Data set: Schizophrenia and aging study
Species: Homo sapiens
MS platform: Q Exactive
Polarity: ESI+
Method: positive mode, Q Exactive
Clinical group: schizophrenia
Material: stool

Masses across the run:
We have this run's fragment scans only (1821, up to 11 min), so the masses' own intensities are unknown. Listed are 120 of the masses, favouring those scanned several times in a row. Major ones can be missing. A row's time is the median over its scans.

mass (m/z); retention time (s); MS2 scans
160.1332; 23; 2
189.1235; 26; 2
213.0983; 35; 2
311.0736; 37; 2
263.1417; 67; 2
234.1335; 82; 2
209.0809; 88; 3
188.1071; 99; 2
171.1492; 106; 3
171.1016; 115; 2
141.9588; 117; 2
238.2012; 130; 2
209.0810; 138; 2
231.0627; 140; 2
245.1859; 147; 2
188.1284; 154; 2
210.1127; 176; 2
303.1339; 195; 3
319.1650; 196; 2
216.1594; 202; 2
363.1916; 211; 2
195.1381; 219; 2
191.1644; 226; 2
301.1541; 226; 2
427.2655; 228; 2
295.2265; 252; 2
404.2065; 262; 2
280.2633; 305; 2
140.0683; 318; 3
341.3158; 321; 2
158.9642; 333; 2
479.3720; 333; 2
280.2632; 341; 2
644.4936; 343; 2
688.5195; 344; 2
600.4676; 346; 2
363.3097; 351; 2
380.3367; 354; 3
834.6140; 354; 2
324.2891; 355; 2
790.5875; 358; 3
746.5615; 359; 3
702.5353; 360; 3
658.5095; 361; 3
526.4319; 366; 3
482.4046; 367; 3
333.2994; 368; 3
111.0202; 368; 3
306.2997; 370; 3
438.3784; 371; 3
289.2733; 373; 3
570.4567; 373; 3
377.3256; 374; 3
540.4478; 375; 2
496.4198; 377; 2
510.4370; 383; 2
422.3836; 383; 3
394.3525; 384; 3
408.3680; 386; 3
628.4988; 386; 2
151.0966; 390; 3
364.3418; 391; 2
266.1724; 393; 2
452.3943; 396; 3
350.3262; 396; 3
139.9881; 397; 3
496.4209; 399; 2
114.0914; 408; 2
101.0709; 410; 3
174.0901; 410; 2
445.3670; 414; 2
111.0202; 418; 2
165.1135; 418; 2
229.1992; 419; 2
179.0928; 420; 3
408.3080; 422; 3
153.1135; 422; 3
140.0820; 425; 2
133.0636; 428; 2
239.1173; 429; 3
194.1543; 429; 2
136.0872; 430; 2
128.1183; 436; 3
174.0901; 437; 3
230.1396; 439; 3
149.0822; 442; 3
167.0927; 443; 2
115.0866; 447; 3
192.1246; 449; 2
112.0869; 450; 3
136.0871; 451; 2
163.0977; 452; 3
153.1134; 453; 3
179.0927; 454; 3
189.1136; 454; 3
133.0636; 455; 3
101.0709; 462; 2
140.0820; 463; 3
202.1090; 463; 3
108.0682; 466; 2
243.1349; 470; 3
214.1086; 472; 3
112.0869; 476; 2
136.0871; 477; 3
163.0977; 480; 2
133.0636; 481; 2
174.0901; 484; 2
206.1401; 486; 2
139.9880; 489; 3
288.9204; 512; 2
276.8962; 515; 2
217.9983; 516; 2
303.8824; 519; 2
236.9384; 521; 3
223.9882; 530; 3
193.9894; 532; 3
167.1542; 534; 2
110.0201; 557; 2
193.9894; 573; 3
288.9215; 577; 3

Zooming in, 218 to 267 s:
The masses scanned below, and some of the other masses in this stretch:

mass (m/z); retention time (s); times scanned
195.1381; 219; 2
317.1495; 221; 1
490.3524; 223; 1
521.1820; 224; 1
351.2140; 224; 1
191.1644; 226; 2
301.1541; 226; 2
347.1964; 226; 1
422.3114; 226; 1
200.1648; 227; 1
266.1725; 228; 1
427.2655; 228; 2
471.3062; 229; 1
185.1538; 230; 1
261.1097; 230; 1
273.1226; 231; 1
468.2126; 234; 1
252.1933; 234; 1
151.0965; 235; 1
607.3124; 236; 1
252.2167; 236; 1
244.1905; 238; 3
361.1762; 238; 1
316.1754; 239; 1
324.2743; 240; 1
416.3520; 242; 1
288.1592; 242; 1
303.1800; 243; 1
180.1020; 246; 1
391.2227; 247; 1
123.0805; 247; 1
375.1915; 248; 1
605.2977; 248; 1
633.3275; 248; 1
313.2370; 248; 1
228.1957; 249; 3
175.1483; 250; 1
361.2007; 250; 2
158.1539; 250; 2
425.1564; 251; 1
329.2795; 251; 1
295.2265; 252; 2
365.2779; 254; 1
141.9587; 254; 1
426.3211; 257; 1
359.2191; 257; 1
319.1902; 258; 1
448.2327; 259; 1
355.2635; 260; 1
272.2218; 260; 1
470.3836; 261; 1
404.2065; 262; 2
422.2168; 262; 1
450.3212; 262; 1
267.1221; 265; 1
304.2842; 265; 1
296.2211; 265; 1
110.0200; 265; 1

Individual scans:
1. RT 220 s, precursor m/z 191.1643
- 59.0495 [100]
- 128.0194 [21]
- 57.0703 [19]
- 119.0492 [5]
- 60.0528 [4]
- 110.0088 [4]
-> Ion C10H23O3+, likely [M+H]+ of C10H22O3; structure open. Likely class: Organooxygen compounds.
Assigned peaks:
  59.0495 C3H7O+
  57.0703 C4H9+
Candidates for C10H22O3 [M+H]+, with the chance of each:
  1-(1-butoxypropan-2-yloxy)propan-2-ol, CCCCOCC(C)OCC(C)O: 0.27
  2-(2-butoxypropoxy)propan-1-ol, CCCCOC(C)COC(C)CO: 0.05
  3-(3-butoxypropoxy)propan-1-ol, CCCCOCCCOCCCO (in silico): 0.03
  1-(2-butoxypropoxy)propan-2-ol, CCCCOC(C)COCC(C)O: 0.03
  something else: 0.62

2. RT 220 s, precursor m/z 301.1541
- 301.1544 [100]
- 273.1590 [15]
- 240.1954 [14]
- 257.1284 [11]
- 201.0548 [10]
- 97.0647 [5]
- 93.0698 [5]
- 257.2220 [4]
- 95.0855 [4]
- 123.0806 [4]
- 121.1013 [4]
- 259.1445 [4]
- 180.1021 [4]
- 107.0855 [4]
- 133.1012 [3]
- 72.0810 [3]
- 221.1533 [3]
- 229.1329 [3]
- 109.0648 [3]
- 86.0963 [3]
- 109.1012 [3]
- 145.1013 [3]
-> Ion formula probably C17H21N2O3+. This scan alone may not settle the call.
Assigned peaks:
  301.1544 C17H21N2O3+ (precursor)
  273.1590 C16H21N2O2+ loss of CO
  259.1445 C15H19N2O2+ loss of C2H2O
  257.1284 C15H17N2O2+ loss of C2H4O
  229.1329 C14H17N2O+ loss of C3H4O2
  201.0548 C12H9O3+
  180.1021 C10H14NO2+
  145.1013 C11H13+
  133.1012 C10H13+
  123.0806 C8H11O+
  121.1013 C9H13+
  109.1012 C8H13+
  109.0648 C7H9O+
  107.0855 C8H11+
  97.0647 C6H9O+
  95.0855 C7H11+
  93.0698 C7H9+
  86.0963 C5H12N+
  72.0810 C4H10N+

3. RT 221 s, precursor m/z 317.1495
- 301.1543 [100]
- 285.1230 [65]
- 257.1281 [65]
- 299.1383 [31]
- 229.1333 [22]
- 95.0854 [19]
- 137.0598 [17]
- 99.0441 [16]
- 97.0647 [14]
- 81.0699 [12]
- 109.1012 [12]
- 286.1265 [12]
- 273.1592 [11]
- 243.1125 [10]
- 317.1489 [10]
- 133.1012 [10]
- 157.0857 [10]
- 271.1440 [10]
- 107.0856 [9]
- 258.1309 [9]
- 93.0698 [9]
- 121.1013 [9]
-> Ion formula C17H21N2O4+; adduct and structure open.
Assigned peaks:
  317.1489 C17H21N2O4+ (precursor)
  299.1383 C17H19N2O3+ loss of H2O
  285.1230 C16H17N2O3+ loss of CH4O
  273.1592 C16H21N2O2+ loss of CO2
  271.1440 C16H19N2O2+ loss of CH2O2
  257.1281 C15H17N2O2+ loss of C2H4O2
  243.1125 C14H15N2O2+ loss of C3H6O2
  229.1333 C14H17N2O+ loss of C3H4O3
  157.0857 C8H13O3+
  137.0598 C8H9O2+
  133.1012 C10H13+
  121.1013 C9H13+
  109.1012 C8H13+
  107.0856 C8H11+
  99.0441 C5H7O2+
  97.0647 C6H9O+
  95.0854 C7H11+
  93.0698 C7H9+
  81.0699 C6H9+

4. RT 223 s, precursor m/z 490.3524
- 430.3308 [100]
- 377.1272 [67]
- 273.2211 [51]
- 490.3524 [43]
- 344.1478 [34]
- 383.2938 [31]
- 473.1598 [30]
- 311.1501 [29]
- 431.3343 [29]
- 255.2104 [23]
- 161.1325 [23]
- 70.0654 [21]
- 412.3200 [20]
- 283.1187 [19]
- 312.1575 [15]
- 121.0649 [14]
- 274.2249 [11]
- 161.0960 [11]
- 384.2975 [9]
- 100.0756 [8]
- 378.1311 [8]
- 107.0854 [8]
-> Ion C29H48NO5+, likely [M+H]+ of C29H47NO5; structure open.
Assigned peaks:
  490.3524 C29H48NO5+ (precursor)
  430.3308 C27H44NO3+ loss of C2H4O2
  412.3200 C27H42NO2+ loss of C2H6O3
  383.2938 C26H39O2+
  273.2211 C19H29O+
  255.2104 C19H27+
  161.1325 C12H17+
  161.0960 C11H13O+
  121.0649 C8H9O+
  107.0854 C8H11+
  100.0756 C5H10NO+
  70.0654 C4H8N+
Candidates for C29H47NO5 [M+H]+, with the chance of each:
  CC(=O)OC1CC(CO)CNC12OC1CC3C4CCC5CC(O)CCC5(C)C4CCC3(C)C1C2C (in silico): 0.15
  CC(=O)OC1CCC2(C)C(CCC3C2CCC2(C)C3CC3OC4(NCC(CO)CC4O)C(C)C32)C1 (in silico): 0.03
  something else: 0.82

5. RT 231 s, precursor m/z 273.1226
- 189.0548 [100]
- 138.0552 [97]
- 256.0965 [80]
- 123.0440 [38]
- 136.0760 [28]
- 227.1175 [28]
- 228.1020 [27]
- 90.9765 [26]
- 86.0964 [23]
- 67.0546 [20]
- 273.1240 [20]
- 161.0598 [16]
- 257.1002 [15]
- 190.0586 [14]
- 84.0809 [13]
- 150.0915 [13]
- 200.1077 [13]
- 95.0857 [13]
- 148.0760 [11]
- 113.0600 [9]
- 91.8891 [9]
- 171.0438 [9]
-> Ion C15H17N2O3+, likely [M+H]+ of C15H16N2O3; structure open. This scan alone may not settle the call.
Assigned peaks:
  273.1240 C15H17N2O3+ (precursor)
  256.0965 C15H14NO3+ loss of NH3
  228.1020 C14H14NO2+ loss of CH3NO
  227.1175 C14H15N2O+ loss of CH2O2
  200.1077 C13H14NO+ loss of C2H3NO2
  189.0548 C11H9O3+ loss of C4H8N2
  171.0438 C11H7O2+
  161.0598 C10H9O2+
  150.0915 C9H12NO+
  148.0760 C9H10NO+
  138.0552 C7H8NO2+
  136.0760 C8H10NO+
  123.0440 C7H7O2+
  113.0600 C6H9O2+
  95.0857 C7H11+
  86.0964 C5H12N+
  84.0809 C5H10N+
  67.0546 C5H7+

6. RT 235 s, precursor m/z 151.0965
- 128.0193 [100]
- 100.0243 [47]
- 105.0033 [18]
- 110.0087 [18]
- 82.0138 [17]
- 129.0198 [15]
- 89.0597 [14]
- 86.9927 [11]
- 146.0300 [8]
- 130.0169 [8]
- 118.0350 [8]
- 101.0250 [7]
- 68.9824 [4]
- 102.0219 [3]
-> Ion formula C6H15O4+; adduct and structure open. Some main peaks are unassigned, so the spectrum may be mixed.

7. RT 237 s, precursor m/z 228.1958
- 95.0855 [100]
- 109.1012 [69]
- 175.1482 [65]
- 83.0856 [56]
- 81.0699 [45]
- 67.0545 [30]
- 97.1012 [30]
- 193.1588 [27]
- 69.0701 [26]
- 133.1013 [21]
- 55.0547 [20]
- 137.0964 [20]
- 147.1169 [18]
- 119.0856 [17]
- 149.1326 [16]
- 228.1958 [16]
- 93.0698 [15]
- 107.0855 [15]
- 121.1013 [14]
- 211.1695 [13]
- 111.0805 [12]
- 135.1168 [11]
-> Ion formula C13H26NO2+; adduct and structure open.
Assigned peaks:
  228.1958 C13H26NO2+ (precursor)
  211.1695 C13H23O2+ loss of NH3
  193.1588 C13H21O+ loss of H2O + NH3
  175.1482 C13H19+ loss of 2 H2O + NH3
  149.1326 C11H17+
  147.1169 C11H15+
  135.1168 C10H15+
  133.1013 C10H13+
  121.1013 C9H13+
  119.0856 C9H11+
  111.0805 C7H11O+
  109.1012 C8H13+
  107.0855 C8H11+
  97.1012 C7H13+
  95.0855 C7H11+
  93.0698 C7H9+
  83.0856 C6H11+
  81.0699 C6H9+
  69.0701 C5H9+
  67.0545 C5H7+
  55.0547 C4H7+

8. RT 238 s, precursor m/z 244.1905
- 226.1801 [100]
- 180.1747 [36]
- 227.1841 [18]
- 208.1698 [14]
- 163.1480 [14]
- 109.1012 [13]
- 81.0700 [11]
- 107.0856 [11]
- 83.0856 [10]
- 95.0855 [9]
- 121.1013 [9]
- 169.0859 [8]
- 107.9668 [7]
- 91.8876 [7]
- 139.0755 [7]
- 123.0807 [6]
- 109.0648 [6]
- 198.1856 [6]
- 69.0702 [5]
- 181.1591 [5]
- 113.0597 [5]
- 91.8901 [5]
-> Ion C13H26NO3+, likely [M+H]+ of C13H25NO3; structure open.
Assigned peaks:
  226.1801 C13H24NO2+ loss of H2O
  208.1698 C13H22NO+ loss of 2 H2O
  198.1856 C12H24NO+ loss of CH2O2
  181.1591 C12H21O+ loss of CH5NO2
  180.1747 C12H22N+ loss of CH2O2 + H2O
  163.1480 C12H19+
  123.0807 C8H11O+
  121.1013 C9H13+
  113.0597 C6H9O2+
  109.1012 C8H13+
  109.0648 C7H9O+
  107.0856 C8H11+
  95.0855 C7H11+
  83.0856 C6H11+
  81.0700 C6H9+
  69.0702 C5H9+
Candidates for C13H25NO3 [M+H]+, with the chance of each:
  13-amino-13-oxotridecanoic acid, NC(=O)CCCCCCCCCCCC(=O)O (in silico): 0.21
  something else: 0.79

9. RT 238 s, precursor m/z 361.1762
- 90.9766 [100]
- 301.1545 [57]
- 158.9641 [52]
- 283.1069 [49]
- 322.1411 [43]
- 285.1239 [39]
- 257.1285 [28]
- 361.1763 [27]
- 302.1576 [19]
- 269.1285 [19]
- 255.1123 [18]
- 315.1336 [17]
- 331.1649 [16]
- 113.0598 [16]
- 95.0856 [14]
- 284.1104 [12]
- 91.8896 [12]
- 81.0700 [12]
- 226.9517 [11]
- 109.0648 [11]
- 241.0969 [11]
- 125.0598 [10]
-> Neutral losses: CH2O to 331.1649, C2H6O to 315.1336, C2H4O2 to 301.1545. Small ions: 125.0598 C7H9O2+, 113.0598 C6H9O2+, 109.0648 C7H9O+, 95.0856 C7H11+, 81.0700 C6H9+. No formula scored well. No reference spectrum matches.

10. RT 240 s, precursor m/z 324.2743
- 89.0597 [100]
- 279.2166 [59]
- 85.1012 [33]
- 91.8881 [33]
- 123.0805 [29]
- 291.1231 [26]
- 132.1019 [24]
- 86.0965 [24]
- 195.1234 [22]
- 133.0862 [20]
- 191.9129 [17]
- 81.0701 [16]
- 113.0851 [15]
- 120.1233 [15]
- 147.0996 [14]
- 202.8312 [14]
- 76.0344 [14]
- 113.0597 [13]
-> Ion formula probably C16H38NO5+.
Assigned peaks:
  279.2166 C14H31O5+ loss of C2H7N
  195.1234 C8H19O5+
  133.0862 C6H13O3+
  123.0805 C8H11O+
  113.0597 C6H9O2+
  89.0597 C4H9O2+
  85.1012 C6H13+
  81.0701 C6H9+

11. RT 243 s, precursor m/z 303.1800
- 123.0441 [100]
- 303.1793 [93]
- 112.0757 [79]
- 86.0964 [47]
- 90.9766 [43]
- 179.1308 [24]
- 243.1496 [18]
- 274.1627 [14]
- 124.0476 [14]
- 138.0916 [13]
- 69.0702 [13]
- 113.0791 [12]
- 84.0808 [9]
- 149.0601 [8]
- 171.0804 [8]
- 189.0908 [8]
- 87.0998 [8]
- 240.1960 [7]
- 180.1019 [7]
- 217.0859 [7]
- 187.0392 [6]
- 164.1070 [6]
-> Small ions: 164.1070 C10H14NO+, 138.0916 C8H12NO+, 112.0757 C6H10NO+, 86.0964 C5H12N+, 84.0808 C5H10N+, 69.0702 C5H9+. No formula scored well. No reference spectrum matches.

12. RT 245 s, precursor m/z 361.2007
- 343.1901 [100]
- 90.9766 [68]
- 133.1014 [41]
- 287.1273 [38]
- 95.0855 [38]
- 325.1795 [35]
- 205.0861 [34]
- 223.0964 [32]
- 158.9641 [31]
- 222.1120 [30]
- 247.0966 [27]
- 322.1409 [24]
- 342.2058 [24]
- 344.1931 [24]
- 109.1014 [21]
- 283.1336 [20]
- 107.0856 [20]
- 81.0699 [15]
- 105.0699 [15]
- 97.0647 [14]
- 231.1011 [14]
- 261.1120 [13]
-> Ion C21H29O5+, likely [M+H]+ of C21H28O5; structure open.
Assigned peaks:
  343.1901 C21H27O4+ loss of H2O
  325.1795 C21H25O3+ loss of 2 H2O
  287.1273 C17H19O4+ loss of C4H10O
  283.1336 C18H19O3+
  261.1120 C15H17O4+
  247.0966 C14H15O4+
  231.1011 C14H15O3+
  223.0964 C12H15O4+
  205.0861 C12H13O3+
  133.1014 C10H13+
  109.1014 C8H13+
  107.0856 C8H11+
  105.0699 C8H9+
  97.0647 C6H9O+
  95.0855 C7H11+
  81.0699 C6H9+

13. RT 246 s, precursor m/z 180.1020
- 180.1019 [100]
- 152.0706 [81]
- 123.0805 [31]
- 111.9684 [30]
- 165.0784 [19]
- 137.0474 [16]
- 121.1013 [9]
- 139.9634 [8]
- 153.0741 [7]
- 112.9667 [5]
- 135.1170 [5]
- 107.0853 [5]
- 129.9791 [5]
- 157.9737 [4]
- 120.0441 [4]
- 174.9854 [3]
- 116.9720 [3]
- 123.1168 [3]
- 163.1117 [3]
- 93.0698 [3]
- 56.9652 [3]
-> [M+H]+ of C10H13NO2; a weak lead is ethyl 4-(methylamino)benzoate, CCOC(=O)c1ccc(NC)cc1 or something close to it.
Assigned peaks:
  180.1019 C10H14NO2+ (precursor)
  165.0784 C9H11NO2+•
  152.0706 C8H10NO2+ loss of C2H4
  137.0474 C7H7NO2+•
  123.0805 C8H11O+ loss of C2H3NO
  121.1013 C9H13+ loss of CHNO2
  120.0441 C7H6NO+ loss of C3H8O
  107.0853 C8H11+ loss of C2H3NO2
Candidates for C10H13NO2 [M+H]+, with the chance of each:
  ethyl 4-(methylamino)benzoate, CCOC(=O)c1ccc(NC)cc1: 0.35
  something else: 0.65

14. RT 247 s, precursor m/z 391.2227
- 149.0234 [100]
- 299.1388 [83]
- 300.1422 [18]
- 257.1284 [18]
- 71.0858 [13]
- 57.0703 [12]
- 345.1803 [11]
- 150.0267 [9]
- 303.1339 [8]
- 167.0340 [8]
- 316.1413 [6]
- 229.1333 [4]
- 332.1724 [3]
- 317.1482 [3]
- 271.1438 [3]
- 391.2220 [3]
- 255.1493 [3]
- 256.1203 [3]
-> Neutral losses: C2H6O to 345.1803. Small ions: 71.0858 C5H11+, 57.0703 C4H9+. Candidate ion formulas, none certain: C21H31N2O5+, score 0.23. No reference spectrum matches.

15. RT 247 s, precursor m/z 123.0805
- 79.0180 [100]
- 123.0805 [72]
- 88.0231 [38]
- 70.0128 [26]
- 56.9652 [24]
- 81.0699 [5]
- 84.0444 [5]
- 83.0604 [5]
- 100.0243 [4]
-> Ion C8H11O+, likely [M+H]+ of C8H10O; structure open.
Assigned peaks:
  123.0805 C8H11O+ (precursor)
  81.0699 C6H9+ loss of C2H2O
  79.0180 C5H3O+ loss of C3H8

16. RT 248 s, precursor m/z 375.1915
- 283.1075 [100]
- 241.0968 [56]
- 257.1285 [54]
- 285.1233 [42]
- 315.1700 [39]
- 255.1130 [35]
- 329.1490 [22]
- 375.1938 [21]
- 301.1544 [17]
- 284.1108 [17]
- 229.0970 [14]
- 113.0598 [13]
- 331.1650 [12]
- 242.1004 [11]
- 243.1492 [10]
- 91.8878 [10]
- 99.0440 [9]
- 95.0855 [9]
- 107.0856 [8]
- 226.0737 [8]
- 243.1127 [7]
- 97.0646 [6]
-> Ion formula probably C20H27N2O5+.
Assigned peaks:
  375.1938 C20H27N2O5+ (precursor)
  331.1650 C18H23N2O4+ loss of C2H4O
  329.1490 C18H21N2O4+ loss of C2H6O
  315.1700 C18H23N2O3+ loss of C2H4O2
  301.1544 C17H21N2O3+ loss of C3H6O2
  285.1233 C16H17N2O3+ loss of C4H10O2
  257.1285 C15H17N2O2+
  255.1130 C15H15N2O2+
  243.1492 C15H19N2O+
  243.1127 C14H15N2O2+
  241.0968 C14H13N2O2+
  229.0970 C13H13N2O2+
  113.0598 C6H9O2+
  107.0856 C8H11+
  99.0440 C5H7O2+
  97.0646 C6H9O+
  95.0855 C7H11+

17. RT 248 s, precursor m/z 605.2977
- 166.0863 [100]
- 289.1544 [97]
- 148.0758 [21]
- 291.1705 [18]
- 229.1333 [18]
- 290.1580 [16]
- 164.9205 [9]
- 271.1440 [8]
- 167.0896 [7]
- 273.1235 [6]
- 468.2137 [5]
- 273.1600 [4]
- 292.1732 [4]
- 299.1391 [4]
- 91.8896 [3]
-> Ion C33H41N4O7+, likely [M+H]+ of C33H40N4O7; structure open.
Assigned peaks:
  468.2137 C25H30N3O6+
  291.1705 C16H23N2O3+
  289.1544 C16H21N2O3+
  273.1600 C16H21N2O2+
  273.1235 C15H17N2O3+
  271.1440 C16H19N2O2+
  229.1333 C14H17N2O+
  166.0863 C9H12NO2+
  148.0758 C9H10NO+

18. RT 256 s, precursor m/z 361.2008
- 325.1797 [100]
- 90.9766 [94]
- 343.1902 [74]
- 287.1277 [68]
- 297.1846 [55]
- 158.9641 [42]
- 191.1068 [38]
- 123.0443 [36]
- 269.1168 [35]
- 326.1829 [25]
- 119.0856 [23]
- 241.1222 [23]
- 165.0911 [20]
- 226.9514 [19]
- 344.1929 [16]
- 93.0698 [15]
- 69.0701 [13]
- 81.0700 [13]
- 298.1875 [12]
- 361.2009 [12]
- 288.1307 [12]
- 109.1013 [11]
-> Ion C21H29O5+, likely [M+H]+ of C21H28O5; structure open.
Assigned peaks:
  361.2009 C21H29O5+ (precursor)
  343.1902 C21H27O4+ loss of H2O
  325.1797 C21H25O3+ loss of 2 H2O
  297.1846 C20H25O2+ loss of CH2O2 + H2O
  287.1277 C17H19O4+ loss of C4H10O
  241.1222 C16H17O2+
  191.1068 C12H15O2+
  165.0911 C10H13O2+
  123.0443 C7H7O2+
  119.0856 C9H11+
  109.1013 C8H13+
  93.0698 C7H9+
  81.0700 C6H9+
  69.0701 C5H9+

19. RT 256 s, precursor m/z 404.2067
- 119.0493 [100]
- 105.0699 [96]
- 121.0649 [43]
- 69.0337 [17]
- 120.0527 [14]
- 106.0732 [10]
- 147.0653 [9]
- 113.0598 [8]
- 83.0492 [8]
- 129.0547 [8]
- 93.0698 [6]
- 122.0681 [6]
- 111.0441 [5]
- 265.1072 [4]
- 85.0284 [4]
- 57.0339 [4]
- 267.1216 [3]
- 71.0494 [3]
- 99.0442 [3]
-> Ion C22H30NO6+, likely [M+NH4]+ of C22H26O6; structure open.
Assigned peaks:
  265.1072 C14H17O5+
  147.0653 C6H11O4+
  129.0547 C6H9O3+
  121.0649 C8H9O+
  119.0493 C8H7O+
  113.0598 C6H9O2+
  111.0441 C6H7O2+
  105.0699 C8H9+
  93.0698 C7H9+
  83.0492 C5H7O+
  69.0337 C4H5O+
Candidates for C22H26O6 [M+NH4]+, with the chance of each:
  Cc1ccc(C2OC3COC(c4ccc(C)cc4)OC3C(C(O)CO)O2)cc1: 0.38
  Cc1ccc(C2OCC(C(O)C(O)C3COC(c4ccc(C)cc4)O3)O2)cc1: 0.07
  Cc1ccccc1C1OC2COC(c3ccccc3C)OC2C(C(O)CO)O1: 0.04
  Cc1ccc(C2OCC(C3OC(c4ccc(C)cc4)OC3C(O)CO)O2)cc1: 0.04
  Cc1cccc(C2OC3COC(c4cccc(C)c4)OC3C(C(O)CO)O2)c1: 0.03
  something else: 0.44

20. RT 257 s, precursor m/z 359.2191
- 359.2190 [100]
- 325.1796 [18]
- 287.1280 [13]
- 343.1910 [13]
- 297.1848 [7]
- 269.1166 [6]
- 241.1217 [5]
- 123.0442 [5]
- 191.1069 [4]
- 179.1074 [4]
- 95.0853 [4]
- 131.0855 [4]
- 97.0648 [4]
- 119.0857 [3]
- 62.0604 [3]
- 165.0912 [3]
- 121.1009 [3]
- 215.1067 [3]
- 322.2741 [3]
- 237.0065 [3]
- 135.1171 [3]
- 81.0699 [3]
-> Ion formula probably C20H32NaO4+.

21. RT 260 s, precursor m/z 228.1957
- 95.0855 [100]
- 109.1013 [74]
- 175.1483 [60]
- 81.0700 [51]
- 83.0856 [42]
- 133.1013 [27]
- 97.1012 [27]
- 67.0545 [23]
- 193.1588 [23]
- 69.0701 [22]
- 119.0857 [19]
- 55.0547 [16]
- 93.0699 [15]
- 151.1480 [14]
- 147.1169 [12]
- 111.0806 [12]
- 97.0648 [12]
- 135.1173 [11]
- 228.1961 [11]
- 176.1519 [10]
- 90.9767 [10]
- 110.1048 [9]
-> Ion formula C13H26NO2+; adduct and structure open. Likely class: Fatty Acyls.
Assigned peaks:
  228.1961 C13H26NO2+ (precursor)
  193.1588 C13H21O+ loss of H2O + NH3
  175.1483 C13H19+ loss of 2 H2O + NH3
  151.1480 C11H19+ loss of C2H7NO2
  147.1169 C11H15+
  135.1173 C10H15+
  133.1013 C10H13+
  119.0857 C9H11+
  111.0806 C7H11O+
  109.1013 C8H13+
  97.1012 C7H13+
  97.0648 C6H9O+
  95.0855 C7H11+
  93.0699 C7H9+
  83.0856 C6H11+
  81.0700 C6H9+
  69.0701 C5H9+
  67.0545 C5H7+
  55.0547 C4H7+

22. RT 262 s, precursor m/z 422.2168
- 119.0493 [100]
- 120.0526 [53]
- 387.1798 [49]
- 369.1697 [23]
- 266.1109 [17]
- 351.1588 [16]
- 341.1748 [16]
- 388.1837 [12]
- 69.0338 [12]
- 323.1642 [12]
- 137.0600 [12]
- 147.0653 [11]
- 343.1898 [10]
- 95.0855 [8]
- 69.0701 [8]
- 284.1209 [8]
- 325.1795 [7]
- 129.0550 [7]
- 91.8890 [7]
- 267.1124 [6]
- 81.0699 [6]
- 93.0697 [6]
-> Ion formula probably C22H32NO7+.
Assigned peaks:
  387.1798 C22H27O6+ loss of H2O + NH3
  369.1697 C22H25O5+ loss of 2 H2O + NH3
  351.1588 C22H23O4+
  343.1898 C21H27O4+ loss of CH5NO3
  341.1748 C21H25O4+
  325.1795 C21H25O3+
  323.1642 C21H23O3+
  147.0653 C6H11O4+
  137.0600 C8H9O2+
  129.0550 C6H9O3+
  119.0493 C8H7O+
  95.0855 C7H11+
  93.0697 C7H9+
  81.0699 C6H9+
  69.0701 C5H9+
  69.0338 C4H5O+

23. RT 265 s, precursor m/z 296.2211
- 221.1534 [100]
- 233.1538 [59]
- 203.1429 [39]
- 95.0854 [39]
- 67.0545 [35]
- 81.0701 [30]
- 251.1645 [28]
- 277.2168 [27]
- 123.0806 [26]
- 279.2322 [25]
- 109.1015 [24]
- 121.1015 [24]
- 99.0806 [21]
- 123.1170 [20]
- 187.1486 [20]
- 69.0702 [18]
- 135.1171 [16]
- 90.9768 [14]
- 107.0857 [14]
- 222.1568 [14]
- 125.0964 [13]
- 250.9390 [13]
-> Neutral losses: C2H7N to 251.1645. Small ions: 135.1171 C10H15+, 125.0964 C8H13O+, 123.1170 C9H15+, 123.0806 C8H11O+, 121.1015 C9H13+, 109.1015 C8H13+, 107.0857 C8H11+, 99.0806 C6H11O+, 95.0854 C7H11+, 81.0701 C6H9+, 69.0702 C5H9+, 67.0545 C5H7+. Candidate ion formulas, none certain: C17H30NO3+, score 0.40. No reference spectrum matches.

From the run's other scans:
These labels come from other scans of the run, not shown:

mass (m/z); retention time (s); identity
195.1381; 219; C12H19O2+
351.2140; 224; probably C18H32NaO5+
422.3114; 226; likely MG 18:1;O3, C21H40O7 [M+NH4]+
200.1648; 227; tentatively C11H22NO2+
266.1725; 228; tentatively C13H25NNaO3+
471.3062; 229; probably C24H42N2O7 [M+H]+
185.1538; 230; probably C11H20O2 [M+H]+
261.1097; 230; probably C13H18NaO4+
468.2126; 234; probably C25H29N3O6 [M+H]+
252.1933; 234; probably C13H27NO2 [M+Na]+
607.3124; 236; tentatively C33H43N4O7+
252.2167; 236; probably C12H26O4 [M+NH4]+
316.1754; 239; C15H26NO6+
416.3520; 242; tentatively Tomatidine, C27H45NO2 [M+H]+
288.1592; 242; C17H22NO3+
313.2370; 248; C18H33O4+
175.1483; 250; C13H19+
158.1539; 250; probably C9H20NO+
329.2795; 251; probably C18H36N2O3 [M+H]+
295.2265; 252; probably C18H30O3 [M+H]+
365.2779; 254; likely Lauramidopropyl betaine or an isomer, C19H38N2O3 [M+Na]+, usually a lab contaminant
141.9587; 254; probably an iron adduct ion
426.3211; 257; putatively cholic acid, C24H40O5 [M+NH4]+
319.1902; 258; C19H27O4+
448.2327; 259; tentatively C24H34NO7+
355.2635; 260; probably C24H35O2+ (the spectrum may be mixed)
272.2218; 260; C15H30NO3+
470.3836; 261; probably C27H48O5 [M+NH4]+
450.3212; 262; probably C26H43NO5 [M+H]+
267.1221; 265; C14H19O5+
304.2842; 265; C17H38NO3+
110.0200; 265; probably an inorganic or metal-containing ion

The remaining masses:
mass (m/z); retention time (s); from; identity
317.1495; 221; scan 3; C17H21N2O4+
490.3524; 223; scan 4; probably C29H47NO5 [M+H]+
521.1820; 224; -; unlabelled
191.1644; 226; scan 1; probably C10H22O3 [M+H]+
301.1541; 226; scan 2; tentatively C17H21N2O3+
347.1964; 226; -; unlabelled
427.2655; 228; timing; probably [M+Na]+ of the molecule that gives 422.3114 (likely MG 18:1;O3)
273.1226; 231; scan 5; probably C15H16N2O3 [M+H]+
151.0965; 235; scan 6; probably C6H15O4+ (the spectrum may be mixed)
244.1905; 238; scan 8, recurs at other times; probably C13H25NO3 [M+H]+ (perhaps background, or a peak's tail)
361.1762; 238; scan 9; unlabelled
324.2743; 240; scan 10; tentatively C16H38NO5+
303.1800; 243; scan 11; unlabelled
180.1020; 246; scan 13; tentatively ethyl 4-(methylamino)benzoate or an isomer, C10H13NO2 [M+H]+
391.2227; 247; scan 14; unlabelled
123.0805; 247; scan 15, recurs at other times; probably C8H10O [M+H]+ (perhaps background, or a peak's tail)
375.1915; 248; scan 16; tentatively C20H27N2O5+
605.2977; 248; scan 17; probably C33H40N4O7 [M+H]+
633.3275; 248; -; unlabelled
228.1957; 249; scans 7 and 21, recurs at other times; C13H26NO2+ (perhaps background, or a peak's tail)
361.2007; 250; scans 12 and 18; probably C21H28O5 [M+H]+
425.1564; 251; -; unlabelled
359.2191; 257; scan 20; tentatively C20H32NaO4+
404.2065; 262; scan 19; probably C22H26O6 [M+NH4]+
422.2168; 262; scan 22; tentatively C22H32NO7+
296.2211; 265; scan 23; unlabelled

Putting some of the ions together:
- At 226 s, 2 masses probably come from one molecule, likely MG 18:1;O3 (C21H40O7): 422.3114 [M+NH4]+ and 427.2655 [M+Na]+.